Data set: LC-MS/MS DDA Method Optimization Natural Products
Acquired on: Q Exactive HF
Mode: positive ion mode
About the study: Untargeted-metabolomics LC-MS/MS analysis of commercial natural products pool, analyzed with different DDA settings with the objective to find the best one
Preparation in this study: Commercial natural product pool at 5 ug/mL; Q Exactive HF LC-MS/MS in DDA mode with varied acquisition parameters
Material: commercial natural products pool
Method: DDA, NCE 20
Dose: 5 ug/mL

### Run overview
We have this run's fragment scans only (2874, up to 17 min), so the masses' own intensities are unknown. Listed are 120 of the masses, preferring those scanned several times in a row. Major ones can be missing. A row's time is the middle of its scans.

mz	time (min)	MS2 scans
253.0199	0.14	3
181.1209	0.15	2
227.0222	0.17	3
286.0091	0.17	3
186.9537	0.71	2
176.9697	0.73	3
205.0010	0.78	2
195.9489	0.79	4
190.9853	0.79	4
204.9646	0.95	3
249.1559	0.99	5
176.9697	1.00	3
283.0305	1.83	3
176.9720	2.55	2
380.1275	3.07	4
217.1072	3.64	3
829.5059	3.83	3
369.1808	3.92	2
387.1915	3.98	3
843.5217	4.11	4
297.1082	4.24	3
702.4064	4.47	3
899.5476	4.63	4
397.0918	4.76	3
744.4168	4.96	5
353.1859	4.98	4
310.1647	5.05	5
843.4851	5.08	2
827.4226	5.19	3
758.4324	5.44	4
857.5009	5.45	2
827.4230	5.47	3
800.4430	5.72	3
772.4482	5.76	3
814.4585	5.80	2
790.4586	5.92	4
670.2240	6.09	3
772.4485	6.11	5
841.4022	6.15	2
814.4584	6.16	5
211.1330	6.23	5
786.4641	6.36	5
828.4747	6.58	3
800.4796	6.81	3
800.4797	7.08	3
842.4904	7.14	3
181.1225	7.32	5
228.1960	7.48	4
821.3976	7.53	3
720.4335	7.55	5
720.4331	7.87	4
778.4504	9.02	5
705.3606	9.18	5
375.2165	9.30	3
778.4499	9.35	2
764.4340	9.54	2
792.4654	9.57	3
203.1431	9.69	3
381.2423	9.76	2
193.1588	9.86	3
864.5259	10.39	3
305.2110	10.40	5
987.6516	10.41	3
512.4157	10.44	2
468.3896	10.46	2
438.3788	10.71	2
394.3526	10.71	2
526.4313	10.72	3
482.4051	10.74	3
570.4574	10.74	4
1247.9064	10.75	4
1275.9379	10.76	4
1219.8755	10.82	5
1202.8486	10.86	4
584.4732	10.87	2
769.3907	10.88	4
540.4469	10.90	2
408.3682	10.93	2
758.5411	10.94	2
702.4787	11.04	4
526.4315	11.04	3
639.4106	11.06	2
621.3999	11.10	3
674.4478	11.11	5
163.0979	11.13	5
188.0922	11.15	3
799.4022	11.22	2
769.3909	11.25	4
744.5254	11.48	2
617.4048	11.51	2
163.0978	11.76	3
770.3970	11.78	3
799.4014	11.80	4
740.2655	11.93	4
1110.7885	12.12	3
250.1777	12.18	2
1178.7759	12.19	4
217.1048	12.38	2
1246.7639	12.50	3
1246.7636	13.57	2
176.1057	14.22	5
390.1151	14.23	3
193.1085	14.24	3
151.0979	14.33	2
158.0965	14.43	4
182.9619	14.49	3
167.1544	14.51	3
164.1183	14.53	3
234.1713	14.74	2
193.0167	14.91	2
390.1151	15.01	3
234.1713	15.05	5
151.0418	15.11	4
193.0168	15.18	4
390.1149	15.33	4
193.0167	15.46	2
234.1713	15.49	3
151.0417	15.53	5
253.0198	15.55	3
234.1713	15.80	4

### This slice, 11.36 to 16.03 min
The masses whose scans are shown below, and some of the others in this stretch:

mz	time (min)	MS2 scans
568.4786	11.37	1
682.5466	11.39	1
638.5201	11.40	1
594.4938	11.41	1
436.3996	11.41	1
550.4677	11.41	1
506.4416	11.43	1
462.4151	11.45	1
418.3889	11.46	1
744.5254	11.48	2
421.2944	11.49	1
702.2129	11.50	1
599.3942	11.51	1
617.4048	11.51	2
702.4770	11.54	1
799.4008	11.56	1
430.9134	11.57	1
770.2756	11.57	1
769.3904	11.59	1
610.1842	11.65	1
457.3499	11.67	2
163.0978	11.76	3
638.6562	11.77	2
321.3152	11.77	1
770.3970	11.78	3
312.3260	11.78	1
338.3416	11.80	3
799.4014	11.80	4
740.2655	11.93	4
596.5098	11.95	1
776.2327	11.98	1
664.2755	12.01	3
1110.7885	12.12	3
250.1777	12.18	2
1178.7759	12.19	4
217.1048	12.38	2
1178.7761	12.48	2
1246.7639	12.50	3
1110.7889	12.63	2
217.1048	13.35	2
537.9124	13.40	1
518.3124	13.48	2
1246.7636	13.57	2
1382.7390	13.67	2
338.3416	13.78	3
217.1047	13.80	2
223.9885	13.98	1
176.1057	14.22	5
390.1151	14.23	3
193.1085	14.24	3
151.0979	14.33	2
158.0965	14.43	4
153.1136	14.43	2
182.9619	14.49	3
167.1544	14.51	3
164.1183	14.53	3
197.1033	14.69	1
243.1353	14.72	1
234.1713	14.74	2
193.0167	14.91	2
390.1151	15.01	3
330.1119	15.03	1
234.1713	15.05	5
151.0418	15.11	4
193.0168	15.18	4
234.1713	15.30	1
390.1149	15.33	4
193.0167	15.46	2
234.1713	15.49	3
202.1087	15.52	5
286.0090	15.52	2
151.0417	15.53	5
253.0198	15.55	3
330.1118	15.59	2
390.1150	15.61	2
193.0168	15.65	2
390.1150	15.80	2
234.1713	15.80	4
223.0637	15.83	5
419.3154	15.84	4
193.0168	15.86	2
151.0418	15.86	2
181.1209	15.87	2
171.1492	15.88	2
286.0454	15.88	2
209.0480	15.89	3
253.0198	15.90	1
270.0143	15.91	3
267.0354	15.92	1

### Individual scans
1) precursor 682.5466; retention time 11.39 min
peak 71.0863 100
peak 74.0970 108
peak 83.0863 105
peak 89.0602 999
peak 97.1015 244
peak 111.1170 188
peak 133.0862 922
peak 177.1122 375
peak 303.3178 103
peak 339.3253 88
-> Tentatively CCCCCCCCC=CCCCCCCCCOCCOCCOCCOCCOCCOCCOCCOCCOCCO or a related isomer (C36H72O10, [M+NH4]+). Estimated probability 0.57. Likely class: Organooxygen compounds.
Peak assignments: 71.0863: C5H11+ | 83.0863: C6H11+ | 97.1015: C7H13+ | 111.1170: C8H15+ | 339.3253: C22H43O2+

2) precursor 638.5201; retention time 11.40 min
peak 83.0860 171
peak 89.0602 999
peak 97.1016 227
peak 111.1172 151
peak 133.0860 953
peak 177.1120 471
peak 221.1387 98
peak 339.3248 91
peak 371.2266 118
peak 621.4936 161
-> Composition C34H72NO9+; not identified further. Estimated probability 0.98. Likely class: Organooxygen compounds.
Peak assignments: 83.0860: C6H11+ | 97.1016: C7H13+ | 111.1172: C8H15+ | 621.4936: C34H69O9+

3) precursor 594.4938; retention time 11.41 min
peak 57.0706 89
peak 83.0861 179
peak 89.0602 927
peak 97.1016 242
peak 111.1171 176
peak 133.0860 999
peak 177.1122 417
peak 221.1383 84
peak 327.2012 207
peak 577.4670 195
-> Tentatively CCCCCCCCC=CCCCCCCCCOCCOCCOCCOCCOCCOCCOCCO or a related isomer (C32H64O8, [M+NH4]+). Estimated probability 0.58. Likely class: Organooxygen compounds.
Peak assignments: 57.0706: C4H9+ | 83.0861: C6H11+ | 97.1016: C7H13+ | 111.1171: C8H15+ | 327.2012: C14H31O8+ | 577.4670: C32H65O8+

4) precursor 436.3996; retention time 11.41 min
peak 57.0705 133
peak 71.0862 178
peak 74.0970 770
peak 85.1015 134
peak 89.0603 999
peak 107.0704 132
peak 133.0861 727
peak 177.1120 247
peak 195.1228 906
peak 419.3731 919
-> Composition C24H54NO5+; not identified further. Estimated probability 1.00. Likely class: Organooxygen compounds.
Peak assignments: 57.0705: C4H9+ | 71.0862: C5H11+ | 85.1015: C6H13+ | 107.0704: C4H11O3+ | 195.1228: C8H19O5+ | 419.3731: C24H51O5+

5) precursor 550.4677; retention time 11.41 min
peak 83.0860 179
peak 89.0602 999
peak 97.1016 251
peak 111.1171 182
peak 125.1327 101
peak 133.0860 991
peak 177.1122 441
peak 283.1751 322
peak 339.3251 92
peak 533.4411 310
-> Tentatively CCCCCCCCC=CCCCCCCCCOCCOCCOCCOCCOCCOCCO or a related isomer (C30H60O7, [M+NH4]+). Estimated probability 0.56. Likely class: Organooxygen compounds.
Peak assignments: 83.0860: C6H11+ | 97.1016: C7H13+ | 111.1171: C8H15+ | 125.1327: C9H17+ | 283.1751: C12H27O7+ | 533.4411: C30H61O7+

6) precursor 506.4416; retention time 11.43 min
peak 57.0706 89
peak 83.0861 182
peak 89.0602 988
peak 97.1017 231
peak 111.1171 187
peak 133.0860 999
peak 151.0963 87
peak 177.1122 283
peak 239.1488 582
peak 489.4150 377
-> Composition C28H60NO6+; not identified further. Estimated probability 1.00. Likely class: Organooxygen compounds.
Peak assignments: 57.0706: C4H9+ | 83.0861: C6H11+ | 97.1017: C7H13+ | 111.1171: C8H15+ | 151.0963: C6H15O4+ | 239.1488: C10H23O6+ | 489.4150: C28H57O6+

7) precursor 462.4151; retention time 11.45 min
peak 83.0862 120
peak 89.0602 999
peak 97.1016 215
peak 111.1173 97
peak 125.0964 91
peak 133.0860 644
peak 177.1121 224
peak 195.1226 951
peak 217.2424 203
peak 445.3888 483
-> Tentatively 2-[2-[2-(2-octadec-9-enoxyethoxy)ethoxy]ethoxy]ethanol, CCCCCCCCC=CCCCCCCCCOCCOCCOCCOCCO or a related isomer (C26H52O5, [M+NH4]+). Estimated probability 0.61. Likely class: Organooxygen compounds.
Peak assignments: 83.0862: C6H11+ | 97.1016: C7H13+ | 111.1173: C8H15+ | 125.0964: C8H13O+ | 195.1226: C8H19O5+ | 445.3888: C26H53O5+

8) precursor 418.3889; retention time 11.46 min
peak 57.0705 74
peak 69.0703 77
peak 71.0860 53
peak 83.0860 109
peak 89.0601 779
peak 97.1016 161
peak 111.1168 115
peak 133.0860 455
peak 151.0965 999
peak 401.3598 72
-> Likely formula C24H48O4 ([M+NH4]+, ion C24H52NO4+). Estimated probability 0.96. Likely class: Organooxygen compounds.
Ranked candidates for C24H48O4 [M+NH4]+: 2-[2-[2-[(Z)-octadec-9-enoxy]ethoxy]ethoxy]ethanol, CCCCCCCCC=CCCCCCCCCOCCOCCOCCO: 44% | something else: 56%
Peak assignments: 57.0705: C4H9+ | 69.0703: C5H9+ | 71.0860: C5H11+ | 83.0860: C6H11+ | 97.1016: C7H13+ | 111.1168: C8H15+ | 151.0965: C6H15O4+

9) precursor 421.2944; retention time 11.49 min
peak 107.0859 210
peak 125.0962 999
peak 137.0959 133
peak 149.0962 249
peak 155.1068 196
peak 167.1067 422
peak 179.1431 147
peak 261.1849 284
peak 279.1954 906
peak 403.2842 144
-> Ion formula probably C25H41O5+. Estimated probability 0.77.
Peak assignments: 107.0859: C8H11+ | 125.0962: C8H13O+ | 137.0959: C9H13O+ | 149.0962: C10H13O+ | 155.1068: C9H15O2+ | 167.1067: C10H15O2+ | 179.1431: C12H19O+ | 261.1849: C17H25O2+ | 279.1954: C17H27O3+ | 403.2842: C25H39O4+

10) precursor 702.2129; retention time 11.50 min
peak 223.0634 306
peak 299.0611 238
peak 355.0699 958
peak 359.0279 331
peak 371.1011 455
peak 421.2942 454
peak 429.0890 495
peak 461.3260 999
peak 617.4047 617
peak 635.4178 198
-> Reads as siloxane background ion. This scan alone may not settle the call. Estimated probability 0.93.

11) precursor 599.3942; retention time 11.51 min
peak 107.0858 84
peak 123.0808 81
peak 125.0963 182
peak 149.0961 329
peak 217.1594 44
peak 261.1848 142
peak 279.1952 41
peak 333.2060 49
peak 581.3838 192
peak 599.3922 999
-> Composition C36H55O7+; not identified further. Estimated probability 0.98.
Peak assignments: 107.0858: C8H11+ | 123.0808: C8H11O+ | 125.0963: C8H13O+ | 149.0961: C10H13O+ | 217.1594: C15H21O+ | 261.1848: C17H25O2+ | 279.1952: C17H27O3+ | 333.2060: C20H29O4+ | 581.3838: C36H53O6+ | 599.3922: precursor

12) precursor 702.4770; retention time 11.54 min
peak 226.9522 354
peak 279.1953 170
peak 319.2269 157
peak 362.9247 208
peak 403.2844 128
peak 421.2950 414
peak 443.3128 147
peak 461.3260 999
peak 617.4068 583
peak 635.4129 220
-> Composition C37H68NO11+; not identified further.

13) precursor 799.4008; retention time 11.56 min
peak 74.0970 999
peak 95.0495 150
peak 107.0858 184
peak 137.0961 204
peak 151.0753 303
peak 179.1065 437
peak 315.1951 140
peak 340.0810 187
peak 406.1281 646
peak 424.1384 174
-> Ion formula probably C42H59N2O13+. Estimated probability 0.56.
Peak assignments: 74.0970: C4H12N+ | 95.0495: C6H7O+ | 107.0858: C8H11+ | 137.0961: C9H13O+ | 151.0753: C9H11O2+ | 179.1065: C11H15O2+ | 315.1951: C20H27O3+ | 340.0810: C18H14NO6+ | 406.1281: C23H20NO6+ | 424.1384: C23H22NO7+

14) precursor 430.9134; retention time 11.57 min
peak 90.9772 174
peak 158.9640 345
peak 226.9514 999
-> Reads as salt cluster ion. Estimated probability 0.80.

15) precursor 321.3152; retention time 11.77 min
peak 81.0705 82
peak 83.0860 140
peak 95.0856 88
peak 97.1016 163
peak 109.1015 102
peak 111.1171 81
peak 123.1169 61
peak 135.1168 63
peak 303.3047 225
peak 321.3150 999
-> Composition C22H41O+; not identified further. Estimated probability 1.00. Likely class: Fatty Acyls.
Peak assignments: 81.0705: C6H9+ | 83.0860: C6H11+ | 95.0856: C7H11+ | 97.1016: C7H13+ | 109.1015: C8H13+ | 111.1171: C8H15+ | 123.1169: C9H15+ | 135.1168: C10H15+ | 303.3047: C22H39+ | 321.3150: precursor

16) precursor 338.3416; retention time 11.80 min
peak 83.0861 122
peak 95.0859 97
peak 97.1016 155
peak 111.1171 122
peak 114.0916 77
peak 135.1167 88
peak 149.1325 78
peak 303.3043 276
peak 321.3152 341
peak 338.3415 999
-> Likely formula C22H43NO ([M+H]+, ion C22H44NO+). Estimated probability 1.00. Likely class: Fatty Acyls.
Peak assignments: 83.0861: C6H11+ | 95.0859: C7H11+ | 97.1016: C7H13+ | 111.1171: C8H15+ | 114.0916: C6H12NO+ | 135.1167: C10H15+ | 149.1325: C11H17+ | 303.3043: C22H39+ | 321.3152: C22H41O+ | 338.3415: precursor

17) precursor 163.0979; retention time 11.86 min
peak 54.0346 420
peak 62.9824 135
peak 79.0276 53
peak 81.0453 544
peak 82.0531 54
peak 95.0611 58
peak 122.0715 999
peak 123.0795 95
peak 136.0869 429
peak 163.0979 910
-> Composition C8H11N4+; not identified further. Estimated probability 1.00.
Peak assignments: 54.0346: C3H4N+ | 81.0453: C4H5N2+ | 95.0611: C5H7N2+ | 122.0715: C6H8N3+ | 136.0869: C7H10N3+ | 163.0979: precursor

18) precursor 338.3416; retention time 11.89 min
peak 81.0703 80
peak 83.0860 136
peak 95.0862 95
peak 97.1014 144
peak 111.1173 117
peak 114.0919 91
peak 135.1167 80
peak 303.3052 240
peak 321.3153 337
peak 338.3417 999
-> Likely formula C22H43NO ([M+H]+, ion C22H44NO+). Estimated probability 1.00. Likely class: Fatty Acyls.
Peak assignments: 81.0703: C6H9+ | 83.0860: C6H11+ | 95.0862: C7H11+ | 97.1014: C7H13+ | 111.1173: C8H15+ | 114.0919: C6H12NO+ | 135.1167: C10H15+ | 303.3052: C22H39+ | 321.3153: C22H41O+ | 338.3417: precursor

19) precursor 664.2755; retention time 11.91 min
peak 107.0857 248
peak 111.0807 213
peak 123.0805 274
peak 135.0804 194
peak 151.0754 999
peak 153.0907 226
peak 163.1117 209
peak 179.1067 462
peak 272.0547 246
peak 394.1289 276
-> Composition C36H42NO11+; not identified further. Estimated probability 0.91.
Peak assignments: 107.0857: C8H11+ | 111.0807: C7H11O+ | 123.0805: C8H11O+ | 135.0804: C9H11O+ | 151.0754: C9H11O2+ | 153.0907: C9H13O2+ | 163.1117: C11H15O+ | 179.1067: C11H15O2+ | 272.0547: C14H10NO5+ | 394.1289: C22H20NO6+

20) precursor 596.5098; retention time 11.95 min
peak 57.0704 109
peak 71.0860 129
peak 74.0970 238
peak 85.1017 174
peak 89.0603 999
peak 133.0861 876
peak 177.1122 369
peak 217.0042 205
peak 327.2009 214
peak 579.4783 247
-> Composition C32H70NO8+; not identified further. Estimated probability 0.99. Likely class: Organooxygen compounds.
Peak assignments: 57.0704: C4H9+ | 71.0860: C5H11+ | 85.1017: C6H13+ | 327.2009: C14H31O8+

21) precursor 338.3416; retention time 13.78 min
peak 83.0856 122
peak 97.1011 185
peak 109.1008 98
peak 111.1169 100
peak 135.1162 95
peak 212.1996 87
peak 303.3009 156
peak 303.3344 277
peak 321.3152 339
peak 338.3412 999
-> Composition C22H44NO+; not identified further. Estimated probability 1.00.
Peak assignments: 83.0856: C6H11+ | 97.1011: C7H13+ | 109.1008: C8H13+ | 111.1169: C8H15+ | 135.1162: C10H15+ | 321.3152: C22H41O+ | 338.3412: precursor

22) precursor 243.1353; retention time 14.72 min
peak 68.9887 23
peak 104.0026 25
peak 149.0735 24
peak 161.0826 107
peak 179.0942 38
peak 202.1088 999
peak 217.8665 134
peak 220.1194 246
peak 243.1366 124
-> Composition C12H15N6+; not identified further. This ion alone may not settle the call. Estimated probability 0.98.
Peak assignments: 161.0826: C8H9N4+ | 202.1088: C10H12N5+ | 243.1366: precursor

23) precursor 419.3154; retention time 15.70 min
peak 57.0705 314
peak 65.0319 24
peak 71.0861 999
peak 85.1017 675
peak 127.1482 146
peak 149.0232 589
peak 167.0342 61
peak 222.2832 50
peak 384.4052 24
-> Likely formula C26H42O4 ([M+H]+, ion C26H43O4+). Estimated probability 0.97. Likely class: Benzene and substituted derivatives.
Peak assignments: 57.0705: C4H9+ | 71.0861: C5H11+ | 85.1017: C6H13+ | 127.1482: C9H19+ | 149.0232: C8H5O3+ | 167.0342: C8H7O4+

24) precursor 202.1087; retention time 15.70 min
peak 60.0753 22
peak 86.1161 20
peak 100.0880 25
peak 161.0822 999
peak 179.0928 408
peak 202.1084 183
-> Ion formula probably C10H12N5+. Estimated probability 0.89.
Peak assignments: 161.0822: C8H9N4+ | 202.1084: precursor

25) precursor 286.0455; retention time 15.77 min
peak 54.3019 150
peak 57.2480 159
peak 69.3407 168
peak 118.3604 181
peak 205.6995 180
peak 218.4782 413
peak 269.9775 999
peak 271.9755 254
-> Reads as inorganic or metal-containing ion. This scan alone may not settle the call. Estimated probability 0.78.

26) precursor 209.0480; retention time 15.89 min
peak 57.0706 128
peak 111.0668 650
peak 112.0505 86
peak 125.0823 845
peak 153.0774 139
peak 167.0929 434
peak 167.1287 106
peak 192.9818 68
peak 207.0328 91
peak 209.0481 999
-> Reads as metal adduct ion. This scan alone may not settle the call. Estimated probability 0.95.

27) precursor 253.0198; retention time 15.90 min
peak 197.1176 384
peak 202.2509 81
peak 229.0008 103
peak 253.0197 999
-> Likely iron adduct ion: FeC7H17O4S+. This scan alone may not settle the call. Estimated probability 0.90.

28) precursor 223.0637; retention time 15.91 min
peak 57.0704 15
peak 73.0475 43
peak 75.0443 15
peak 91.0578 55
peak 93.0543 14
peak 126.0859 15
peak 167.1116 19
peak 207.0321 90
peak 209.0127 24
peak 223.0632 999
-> Reads as siloxane background ion. Estimated probability 0.95.

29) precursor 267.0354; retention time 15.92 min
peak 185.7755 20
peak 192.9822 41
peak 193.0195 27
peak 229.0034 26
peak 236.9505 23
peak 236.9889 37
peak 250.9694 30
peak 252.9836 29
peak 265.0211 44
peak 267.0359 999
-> Reads as metal adduct ion. This scan alone may not settle the call. Estimated probability 0.95.

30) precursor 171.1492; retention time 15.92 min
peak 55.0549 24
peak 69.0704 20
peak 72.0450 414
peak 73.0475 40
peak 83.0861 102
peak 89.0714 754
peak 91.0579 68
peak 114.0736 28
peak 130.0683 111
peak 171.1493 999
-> Likely formula C9H18N2O ([M+H]+, ion C9H19N2O+). Estimated probability 0.88.
Ranked candidates for C9H18N2O [M+H]+: 3-Cyclohexyl-1,1-dimethylurea, CN(C)C(=O)NC1CCCCC1: 15% | something else: 85%
Peak assignments: 72.0450: C3H6NO+ | 83.0861: C6H11+ | 89.0714: C3H9N2O+ | 171.1493: precursor

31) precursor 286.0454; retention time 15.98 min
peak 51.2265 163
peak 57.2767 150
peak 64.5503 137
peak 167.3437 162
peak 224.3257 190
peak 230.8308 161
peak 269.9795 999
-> Reads as inorganic or metal-containing ion. This scan alone may not settle the call. Estimated probability 0.78.

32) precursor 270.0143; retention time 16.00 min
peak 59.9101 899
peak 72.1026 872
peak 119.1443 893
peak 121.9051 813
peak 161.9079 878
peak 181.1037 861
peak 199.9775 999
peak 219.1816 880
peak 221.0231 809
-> Reads as metal adduct ion. This scan alone may not settle the call. Estimated probability 0.92.

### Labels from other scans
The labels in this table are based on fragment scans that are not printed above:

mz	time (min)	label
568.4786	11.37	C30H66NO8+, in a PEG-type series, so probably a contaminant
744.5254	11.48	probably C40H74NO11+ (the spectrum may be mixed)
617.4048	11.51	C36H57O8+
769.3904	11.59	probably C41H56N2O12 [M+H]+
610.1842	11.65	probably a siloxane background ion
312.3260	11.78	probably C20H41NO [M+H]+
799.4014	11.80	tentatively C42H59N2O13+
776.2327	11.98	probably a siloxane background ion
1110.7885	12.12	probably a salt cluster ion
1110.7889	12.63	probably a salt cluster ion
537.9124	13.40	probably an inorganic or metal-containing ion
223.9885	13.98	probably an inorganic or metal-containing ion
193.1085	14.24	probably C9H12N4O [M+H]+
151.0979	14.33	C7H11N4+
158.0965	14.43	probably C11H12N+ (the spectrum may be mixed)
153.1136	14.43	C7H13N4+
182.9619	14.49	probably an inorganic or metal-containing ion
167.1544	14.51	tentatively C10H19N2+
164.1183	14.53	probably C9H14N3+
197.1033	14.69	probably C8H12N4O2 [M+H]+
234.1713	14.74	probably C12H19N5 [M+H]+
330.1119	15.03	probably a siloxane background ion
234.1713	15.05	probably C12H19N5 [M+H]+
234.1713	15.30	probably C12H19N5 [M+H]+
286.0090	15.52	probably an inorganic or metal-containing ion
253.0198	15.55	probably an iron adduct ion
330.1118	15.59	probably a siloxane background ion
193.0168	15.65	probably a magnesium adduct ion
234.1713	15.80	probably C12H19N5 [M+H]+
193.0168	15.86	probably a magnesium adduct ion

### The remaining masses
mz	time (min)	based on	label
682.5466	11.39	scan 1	tentatively CCCCCCCCC=CCCCCCCCCOCCOCCOCCOCCOCCOCCOCCOCCOCCO or an isomer, C36H72O10 [M+NH4]+, usually a lab contaminant
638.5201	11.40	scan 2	C34H72NO9+, in a PEG-type series, so probably a contaminant
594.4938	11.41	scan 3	tentatively CCCCCCCCC=CCCCCCCCCOCCOCCOCCOCCOCCOCCOCCO or an isomer, C32H64O8 [M+NH4]+, usually a lab contaminant
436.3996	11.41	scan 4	C24H54NO5+, in a PEG-type series, so probably a contaminant
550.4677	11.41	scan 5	tentatively CCCCCCCCC=CCCCCCCCCOCCOCCOCCOCCOCCOCCO or an isomer, C30H60O7 [M+NH4]+, usually a lab contaminant
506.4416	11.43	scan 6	C28H60NO6+, in a PEG-type series, so probably a contaminant
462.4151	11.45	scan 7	tentatively 2-[2-[2-(2-octadec-9-enoxyethoxy)ethoxy]ethoxy]ethanol or an isomer, C26H52O5 [M+NH4]+, usually a lab contaminant
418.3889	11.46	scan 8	probably C24H48O4 [M+NH4]+, in a PEG-type series, so probably a contaminant
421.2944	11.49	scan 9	tentatively C25H41O5+
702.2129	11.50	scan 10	probably a siloxane background ion
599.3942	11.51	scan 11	C36H55O7+
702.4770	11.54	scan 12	probably C37H68NO11+
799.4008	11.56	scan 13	tentatively C42H59N2O13+
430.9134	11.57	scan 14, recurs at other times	probably a salt cluster ion (perhaps background, or a peak's tail)
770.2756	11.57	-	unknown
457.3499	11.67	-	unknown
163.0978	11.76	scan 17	C8H11N4+
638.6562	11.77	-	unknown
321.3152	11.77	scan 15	C22H41O+
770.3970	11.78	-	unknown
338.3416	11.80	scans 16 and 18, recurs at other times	probably C22H43NO [M+H]+ (perhaps background, or a peak's tail)
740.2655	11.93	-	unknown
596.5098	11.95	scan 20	C32H70NO8+
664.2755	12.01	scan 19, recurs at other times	C36H42NO11+ (perhaps background, or a peak's tail)
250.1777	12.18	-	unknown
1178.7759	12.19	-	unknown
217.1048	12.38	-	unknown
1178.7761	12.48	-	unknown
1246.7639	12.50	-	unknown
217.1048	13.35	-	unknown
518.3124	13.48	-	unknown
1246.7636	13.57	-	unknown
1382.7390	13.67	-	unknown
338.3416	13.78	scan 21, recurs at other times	C22H44NO+ (perhaps background, or a peak's tail)
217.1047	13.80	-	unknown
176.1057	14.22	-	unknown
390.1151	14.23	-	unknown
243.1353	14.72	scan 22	probably C12H15N6+
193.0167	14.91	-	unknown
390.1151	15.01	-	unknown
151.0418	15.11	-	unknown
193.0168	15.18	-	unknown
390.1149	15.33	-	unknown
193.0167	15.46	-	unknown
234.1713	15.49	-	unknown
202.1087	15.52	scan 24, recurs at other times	tentatively C10H12N5+ (perhaps background, or a peak's tail)
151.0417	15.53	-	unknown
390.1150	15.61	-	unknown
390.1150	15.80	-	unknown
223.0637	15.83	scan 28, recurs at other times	probably a siloxane background ion (perhaps background, or a peak's tail)
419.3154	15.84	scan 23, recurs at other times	probably C26H42O4 [M+H]+ (perhaps background, or a peak's tail)
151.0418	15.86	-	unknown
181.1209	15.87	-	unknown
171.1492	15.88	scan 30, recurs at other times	probably C9H18N2O [M+H]+ (perhaps background, or a peak's tail)
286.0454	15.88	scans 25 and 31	probably an inorganic or metal-containing ion
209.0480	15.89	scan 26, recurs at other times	probably a metal adduct ion (perhaps background, or a peak's tail)
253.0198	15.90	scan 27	probably an iron adduct ion
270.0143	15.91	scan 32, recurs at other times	probably a metal adduct ion (perhaps background, or a peak's tail)
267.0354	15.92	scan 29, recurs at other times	probably a metal adduct ion (perhaps background, or a peak's tail)